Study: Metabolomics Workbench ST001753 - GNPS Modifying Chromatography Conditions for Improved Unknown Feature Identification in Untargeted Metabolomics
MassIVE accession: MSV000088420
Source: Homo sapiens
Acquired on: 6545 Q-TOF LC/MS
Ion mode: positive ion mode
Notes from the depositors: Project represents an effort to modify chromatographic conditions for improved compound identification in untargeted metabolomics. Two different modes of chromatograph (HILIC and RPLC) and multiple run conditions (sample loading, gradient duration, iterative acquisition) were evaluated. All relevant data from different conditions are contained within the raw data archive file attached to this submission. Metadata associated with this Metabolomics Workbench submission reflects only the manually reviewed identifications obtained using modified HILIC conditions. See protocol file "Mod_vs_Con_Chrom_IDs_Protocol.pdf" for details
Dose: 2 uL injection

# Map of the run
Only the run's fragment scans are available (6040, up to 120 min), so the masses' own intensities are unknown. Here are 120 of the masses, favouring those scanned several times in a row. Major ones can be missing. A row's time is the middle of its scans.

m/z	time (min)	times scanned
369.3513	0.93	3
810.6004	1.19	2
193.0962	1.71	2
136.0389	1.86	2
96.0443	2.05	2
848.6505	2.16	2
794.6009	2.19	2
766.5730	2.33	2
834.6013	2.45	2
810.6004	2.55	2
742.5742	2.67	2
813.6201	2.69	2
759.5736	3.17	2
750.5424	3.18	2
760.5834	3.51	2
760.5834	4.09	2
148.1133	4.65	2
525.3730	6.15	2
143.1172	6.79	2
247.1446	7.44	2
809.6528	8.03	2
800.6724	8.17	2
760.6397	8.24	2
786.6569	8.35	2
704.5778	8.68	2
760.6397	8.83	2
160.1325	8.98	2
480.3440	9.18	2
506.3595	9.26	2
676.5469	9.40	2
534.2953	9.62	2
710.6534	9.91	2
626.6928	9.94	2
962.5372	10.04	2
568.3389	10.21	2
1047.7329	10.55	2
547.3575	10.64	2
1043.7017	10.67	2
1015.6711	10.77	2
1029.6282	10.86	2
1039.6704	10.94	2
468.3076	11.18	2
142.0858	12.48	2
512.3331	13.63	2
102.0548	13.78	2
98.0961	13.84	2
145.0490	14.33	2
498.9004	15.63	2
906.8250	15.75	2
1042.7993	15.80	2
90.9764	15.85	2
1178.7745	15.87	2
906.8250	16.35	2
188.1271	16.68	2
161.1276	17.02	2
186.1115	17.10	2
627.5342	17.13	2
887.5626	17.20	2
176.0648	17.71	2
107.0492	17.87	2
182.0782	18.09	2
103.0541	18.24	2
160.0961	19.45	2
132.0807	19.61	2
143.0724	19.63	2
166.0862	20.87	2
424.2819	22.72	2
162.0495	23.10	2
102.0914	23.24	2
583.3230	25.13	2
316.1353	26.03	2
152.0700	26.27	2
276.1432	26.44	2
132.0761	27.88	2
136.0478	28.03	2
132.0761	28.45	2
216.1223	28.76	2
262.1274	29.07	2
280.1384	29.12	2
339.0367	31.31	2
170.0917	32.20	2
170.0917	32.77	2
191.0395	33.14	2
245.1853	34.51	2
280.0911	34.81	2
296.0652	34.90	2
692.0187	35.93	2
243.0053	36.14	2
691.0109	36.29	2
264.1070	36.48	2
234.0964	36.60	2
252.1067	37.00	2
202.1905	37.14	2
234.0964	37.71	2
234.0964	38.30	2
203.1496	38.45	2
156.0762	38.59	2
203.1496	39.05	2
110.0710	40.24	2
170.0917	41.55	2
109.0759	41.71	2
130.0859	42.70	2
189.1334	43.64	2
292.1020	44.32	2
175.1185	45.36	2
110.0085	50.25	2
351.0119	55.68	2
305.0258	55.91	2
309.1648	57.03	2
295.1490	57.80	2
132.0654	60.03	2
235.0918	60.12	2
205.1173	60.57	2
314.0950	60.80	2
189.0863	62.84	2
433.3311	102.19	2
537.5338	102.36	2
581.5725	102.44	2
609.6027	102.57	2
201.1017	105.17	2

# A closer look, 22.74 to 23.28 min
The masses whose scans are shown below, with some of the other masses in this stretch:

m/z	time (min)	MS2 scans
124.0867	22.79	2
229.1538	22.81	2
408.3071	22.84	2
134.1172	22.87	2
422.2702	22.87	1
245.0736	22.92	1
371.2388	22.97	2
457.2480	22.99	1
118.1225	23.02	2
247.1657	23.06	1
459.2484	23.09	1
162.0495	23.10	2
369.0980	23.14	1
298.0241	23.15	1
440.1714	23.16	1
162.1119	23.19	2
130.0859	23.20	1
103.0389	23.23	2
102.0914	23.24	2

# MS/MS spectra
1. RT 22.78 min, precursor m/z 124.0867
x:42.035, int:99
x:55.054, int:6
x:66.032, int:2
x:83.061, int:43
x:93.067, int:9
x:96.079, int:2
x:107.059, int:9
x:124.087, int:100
Ion formula C6H10N3+; adduct and structure open. Estimated probability 1.00.
Fragment ions: 42.035: C2H4N+ loss of C4H6N2; 55.054: C4H7+ loss of C2H3N3; 83.061: C4H7N2+ loss of C2H3N; 107.059: C6H7N2+ loss of NH3; 124.087: C6H10N3+ (precursor)

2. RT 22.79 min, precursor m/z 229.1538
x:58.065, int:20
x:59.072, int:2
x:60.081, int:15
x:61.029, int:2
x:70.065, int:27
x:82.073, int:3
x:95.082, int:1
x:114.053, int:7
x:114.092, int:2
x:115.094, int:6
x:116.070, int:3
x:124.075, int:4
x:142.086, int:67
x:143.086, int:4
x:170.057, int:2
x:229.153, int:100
Tentatively Tmap, CC(C(=O)N1CCCC1C(=O)[O-])[N+](C)(C)C (C11H21N2O3, [M]+). Estimated probability 0.70. Likely class: Carboxylic acids and derivatives.
Fragment ions: 58.065: C3H8N+ loss of C8H13NO3; 60.081: C3H10N+ loss of C8H11NO3; 70.065: C4H8N+ loss of C7H13NO3; 124.075: C7H10NO+ loss of C4H11NO2; 142.086: C7H12NO2+ loss of C4H9NO; 229.153: C11H21N2O3+ (precursor)
Candidates for C11H20N2O3 [M]+, with the chance of each: Tmap, CC(C(=O)N1CCCC1C(=O)[O-])[N+](C)(C)C: 70%; other: 30%

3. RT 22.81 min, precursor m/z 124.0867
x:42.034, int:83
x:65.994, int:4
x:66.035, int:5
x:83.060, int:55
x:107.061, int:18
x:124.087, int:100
Ion formula C6H10N3+; adduct and structure open. Estimated probability 1.00.
Fragment ions: 42.034: C2H4N+ loss of C4H6N2; 83.060: C4H7N2+ loss of C2H3N; 107.061: C6H7N2+ loss of NH3; 124.087: C6H10N3+ (precursor)

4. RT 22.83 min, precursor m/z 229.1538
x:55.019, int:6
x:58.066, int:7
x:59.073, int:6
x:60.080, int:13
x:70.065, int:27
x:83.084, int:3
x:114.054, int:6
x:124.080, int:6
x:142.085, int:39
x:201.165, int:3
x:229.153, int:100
Ion formula C11H21N2O3+; adduct and structure open. Estimated probability 0.99. Likely class: Carboxylic acids and derivatives.
Fragment ions: 55.019: C3H3O+ loss of C8H18N2O2; 58.066: C3H8N+ loss of C8H13NO3; 60.080: C3H10N+ loss of C8H11NO3; 70.065: C4H8N+ loss of C7H13NO3; 229.153: C11H21N2O3+ (precursor)

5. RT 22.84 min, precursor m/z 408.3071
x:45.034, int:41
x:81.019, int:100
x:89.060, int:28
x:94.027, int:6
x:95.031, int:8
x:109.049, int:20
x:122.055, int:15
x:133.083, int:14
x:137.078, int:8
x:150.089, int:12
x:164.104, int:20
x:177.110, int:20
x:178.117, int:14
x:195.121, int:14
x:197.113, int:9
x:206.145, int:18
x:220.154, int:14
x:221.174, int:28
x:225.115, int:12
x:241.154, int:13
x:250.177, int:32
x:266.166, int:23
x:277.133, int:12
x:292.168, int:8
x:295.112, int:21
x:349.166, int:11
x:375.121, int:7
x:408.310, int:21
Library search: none. No confident formula. Fragments with one fitting formula: 109.049 C3H9O4+, 89.060 C4H9O2+, 45.034 C2H5O+. Often a marker: 89.060 (polyethylene glycol unit); isomers are possible.

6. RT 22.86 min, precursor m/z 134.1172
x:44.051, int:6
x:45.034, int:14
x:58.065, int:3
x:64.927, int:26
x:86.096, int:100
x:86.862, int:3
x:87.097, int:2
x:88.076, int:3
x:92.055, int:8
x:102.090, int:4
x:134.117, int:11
C6H16NO2+; most likely C6H15NO2 as [M+H]+. No structure assigned. Estimated probability 0.91.
Fragment ions: 45.034: C2H5O+ loss of C4H11NO; 86.096: C5H12N+ loss of CH4O2; 134.117: C6H16NO2+ (precursor)

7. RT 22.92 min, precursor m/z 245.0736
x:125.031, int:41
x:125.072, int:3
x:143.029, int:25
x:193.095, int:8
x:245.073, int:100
Best ion formula, uncertain: C7H14N2NaO6+. This scan alone may not settle the call. Estimated probability 0.70.
Candidates for C7H14N2O6 [M+Na]+, with the chance of each: Antibiotic SF 1933, NC(=O)NC(C=O)C(O)C(O)C(O)CO: 35%; other: 65%

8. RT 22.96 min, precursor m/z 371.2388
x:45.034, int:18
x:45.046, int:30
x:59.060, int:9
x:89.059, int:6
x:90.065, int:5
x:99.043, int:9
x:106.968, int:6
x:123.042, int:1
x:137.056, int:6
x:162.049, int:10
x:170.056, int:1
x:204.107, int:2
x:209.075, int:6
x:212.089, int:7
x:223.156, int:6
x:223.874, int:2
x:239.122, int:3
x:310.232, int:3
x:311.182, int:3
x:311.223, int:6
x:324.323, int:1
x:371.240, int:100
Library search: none. No confident formula. Fragments with one fitting formula: 89.059 C4H9O2+, 59.060 C2H7N2+, 45.034 C2H5O+. Often a marker: 89.059 (polyethylene glycol unit); isomers are possible.

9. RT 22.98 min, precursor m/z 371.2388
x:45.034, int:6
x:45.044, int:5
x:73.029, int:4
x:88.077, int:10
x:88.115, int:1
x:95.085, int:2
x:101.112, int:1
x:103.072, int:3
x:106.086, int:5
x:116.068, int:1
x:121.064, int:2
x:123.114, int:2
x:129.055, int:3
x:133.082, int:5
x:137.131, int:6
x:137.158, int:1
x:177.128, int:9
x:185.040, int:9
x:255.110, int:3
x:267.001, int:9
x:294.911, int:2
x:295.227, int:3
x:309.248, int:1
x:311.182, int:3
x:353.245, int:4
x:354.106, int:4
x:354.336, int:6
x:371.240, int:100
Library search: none. No confident formula. Fragments with one fitting formula: 129.055 C6H9O3+, 106.086 C4H12NO2+, 95.085 C7H11+, 73.029 C3H5O2+, 45.034 C2H5O+.

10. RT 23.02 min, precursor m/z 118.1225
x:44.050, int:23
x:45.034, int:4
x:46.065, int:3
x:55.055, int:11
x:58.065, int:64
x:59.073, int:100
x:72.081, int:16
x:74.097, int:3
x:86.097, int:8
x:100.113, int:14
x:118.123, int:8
Likely N,N-Diethylethanolamine, CCN(CC)CCO (C6H15NO, [M+H]+). Estimated probability 0.79. Likely class: Organonitrogen compounds.
Fragment ions: 44.050: C2H6N+ loss of C4H10O; 55.055: C4H7+; 58.065: C3H8N+ loss of C3H8O; 72.081: C4H10N+ loss of C2H6O; 86.097: C5H12N+ loss of CH4O; 100.113: C6H14N+ loss of H2O; 118.123: C6H16NO+ (precursor)
Candidates for C6H15NO [M+H]+, with the chance of each: N,N-Diethylethanolamine, CCN(CC)CCO: 79%; other: 21%

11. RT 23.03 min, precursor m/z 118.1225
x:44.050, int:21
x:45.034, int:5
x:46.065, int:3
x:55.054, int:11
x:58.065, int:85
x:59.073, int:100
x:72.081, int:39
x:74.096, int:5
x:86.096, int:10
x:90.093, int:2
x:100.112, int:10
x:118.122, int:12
Likely N,N-Diethylethanolamine, CCN(CC)CCO (C6H15NO, [M+H]+). Estimated probability 0.79. Likely class: Organonitrogen compounds.
Fragment ions: 44.050: C2H6N+ loss of C4H10O; 45.034: C2H5O+ loss of C4H11N; 55.054: C4H7+; 58.065: C3H8N+ loss of C3H8O; 72.081: C4H10N+ loss of C2H6O; 74.096: C4H12N+ loss of C2H4O; 86.096: C5H12N+ loss of CH4O; 100.112: C6H14N+ loss of H2O; 118.122: C6H16NO+ (precursor)
Candidates for C6H15NO [M+H]+, with the chance of each: N,N-Diethylethanolamine, CCN(CC)CCO: 79%; other: 21%

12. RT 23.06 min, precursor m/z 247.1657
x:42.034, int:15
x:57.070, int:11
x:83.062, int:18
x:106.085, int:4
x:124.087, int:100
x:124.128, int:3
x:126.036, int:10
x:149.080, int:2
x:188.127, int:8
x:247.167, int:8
Ion formula C12H19N6+; adduct and structure open. Estimated probability 0.94.
Fragment ions: 42.034: C2H4N+; 57.070: C4H9+ loss of C8H10N6; 124.087: C6H10N3+ loss of C6H9N3; 247.167: C12H19N6+ (precursor)

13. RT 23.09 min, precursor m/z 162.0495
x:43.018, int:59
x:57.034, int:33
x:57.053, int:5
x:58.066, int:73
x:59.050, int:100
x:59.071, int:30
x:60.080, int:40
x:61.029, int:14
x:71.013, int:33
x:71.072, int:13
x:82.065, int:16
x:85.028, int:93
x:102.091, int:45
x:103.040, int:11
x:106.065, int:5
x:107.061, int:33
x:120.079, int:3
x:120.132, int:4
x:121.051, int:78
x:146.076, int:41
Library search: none. No confident formula.

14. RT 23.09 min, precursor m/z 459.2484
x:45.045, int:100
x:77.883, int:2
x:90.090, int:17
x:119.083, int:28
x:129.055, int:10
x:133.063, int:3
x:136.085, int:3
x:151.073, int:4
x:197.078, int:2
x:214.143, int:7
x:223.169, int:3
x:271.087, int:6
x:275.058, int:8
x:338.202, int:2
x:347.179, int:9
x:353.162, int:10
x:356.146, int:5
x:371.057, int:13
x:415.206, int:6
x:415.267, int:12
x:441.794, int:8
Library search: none. No confident formula. Fragments with one fitting formula: 129.055 C6H9O3+, 90.090 C4H12NO+.

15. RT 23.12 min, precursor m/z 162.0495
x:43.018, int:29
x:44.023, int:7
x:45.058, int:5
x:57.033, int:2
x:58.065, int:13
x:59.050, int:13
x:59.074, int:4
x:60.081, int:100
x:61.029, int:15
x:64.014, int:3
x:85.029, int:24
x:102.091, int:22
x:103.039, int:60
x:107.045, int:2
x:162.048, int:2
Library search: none. No confident formula.

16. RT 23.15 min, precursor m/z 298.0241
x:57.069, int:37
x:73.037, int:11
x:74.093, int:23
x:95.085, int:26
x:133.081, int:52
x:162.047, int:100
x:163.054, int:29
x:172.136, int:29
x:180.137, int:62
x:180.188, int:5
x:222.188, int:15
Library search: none. No confident formula. Fragments with one fitting formula: 95.085 C7H11+, 57.069 C4H9+.

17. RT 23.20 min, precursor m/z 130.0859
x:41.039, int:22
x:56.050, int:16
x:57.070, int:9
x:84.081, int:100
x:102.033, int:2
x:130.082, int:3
C6H12NO2+; most likely C6H11NO2 as [M+H]+. No structure assigned. Estimated probability 0.98. Likely class: Carboxylic acids and derivatives.
Fragment ions: 41.039: C3H5+ loss of C3H7NO2; 56.050: C3H6N+ loss of C3H6O2; 57.070: C4H9+ loss of C2H3NO2; 84.081: C5H10N+ loss of CH2O2
Candidates for C6H11NO2 [M+H]+, with the chance of each: Pipecolic acid, O=C(O)C1CCCCN1: 22%; 2-iminohexanoic acid, CCCCC(=N)C(=O)O: 4%; 2-imino-3-methylpentanoic acid, CCC(C)C(=N)C(=O)O: 4%; other: 70%

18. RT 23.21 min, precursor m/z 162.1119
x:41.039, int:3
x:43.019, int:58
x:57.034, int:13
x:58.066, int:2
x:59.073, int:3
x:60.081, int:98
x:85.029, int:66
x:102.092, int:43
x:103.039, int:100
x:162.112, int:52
Ion formula C7H16NO3+; adduct and structure open. Estimated probability 1.00. Likely class: Organonitrogen compounds.
Fragment ions: 43.019: C2H3O+ loss of C5H13NO2; 57.034: C3H5O+ loss of C4H11NO2; 60.081: C3H10N+ loss of C4H6O3; 85.029: C4H5O2+; 102.092: C5H12NO+ loss of C2H4O2; 103.039: C4H7O3+ loss of C3H9N; 162.112: C7H16NO3+ (precursor)

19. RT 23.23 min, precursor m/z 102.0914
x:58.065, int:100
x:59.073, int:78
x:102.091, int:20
Ion formula C5H12NO+; adduct and structure open. May be an in-source fragment. Estimated probability 1.00.
Fragment ions: 58.065: C3H8N+ loss of C2H4O; 102.091: C5H12NO+ (precursor)

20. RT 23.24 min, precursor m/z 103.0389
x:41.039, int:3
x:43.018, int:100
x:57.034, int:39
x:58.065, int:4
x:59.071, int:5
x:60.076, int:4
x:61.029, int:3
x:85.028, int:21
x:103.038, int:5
Ion formula C4H7O3+; adduct and structure open. May be an in-source fragment. Estimated probability 1.00.
Fragment ions: 43.018: C2H3O+ loss of C2H4O2; 57.034: C3H5O+ loss of CH2O2; 85.028: C4H5O2+ loss of H2O; 103.038: C4H7O3+ (precursor)

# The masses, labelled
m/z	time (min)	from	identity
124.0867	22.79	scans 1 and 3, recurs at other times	C6H10N3+ (perhaps background, or a peak's tail)
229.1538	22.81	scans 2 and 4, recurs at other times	tentatively Tmap, C11H21N2O3 [M]+ (perhaps background, or a peak's tail)
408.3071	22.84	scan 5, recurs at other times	unknown (perhaps background, or a peak's tail)
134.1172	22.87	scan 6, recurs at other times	probably C6H15NO2 [M+H]+ (perhaps background, or a peak's tail)
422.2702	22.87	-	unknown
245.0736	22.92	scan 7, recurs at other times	tentatively C7H14N2NaO6+ (perhaps background, or a peak's tail)
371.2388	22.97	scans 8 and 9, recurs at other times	unknown (perhaps background, or a peak's tail)
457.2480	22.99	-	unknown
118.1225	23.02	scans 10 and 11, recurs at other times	likely N,N-Diethylethanolamine, C6H15NO [M+H]+, usually a lab contaminant (perhaps background, or a peak's tail)
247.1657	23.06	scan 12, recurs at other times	C12H19N6+ (perhaps background, or a peak's tail)
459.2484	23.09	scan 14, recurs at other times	unknown (perhaps background, or a peak's tail)
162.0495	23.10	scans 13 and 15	unknown
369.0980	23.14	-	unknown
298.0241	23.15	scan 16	unknown
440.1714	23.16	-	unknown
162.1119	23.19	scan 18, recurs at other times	C7H16NO3+ (perhaps background, or a peak's tail)
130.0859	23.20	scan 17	probably C6H11NO2 [M+H]+
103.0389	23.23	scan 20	C4H7O3+
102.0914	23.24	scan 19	C5H12NO+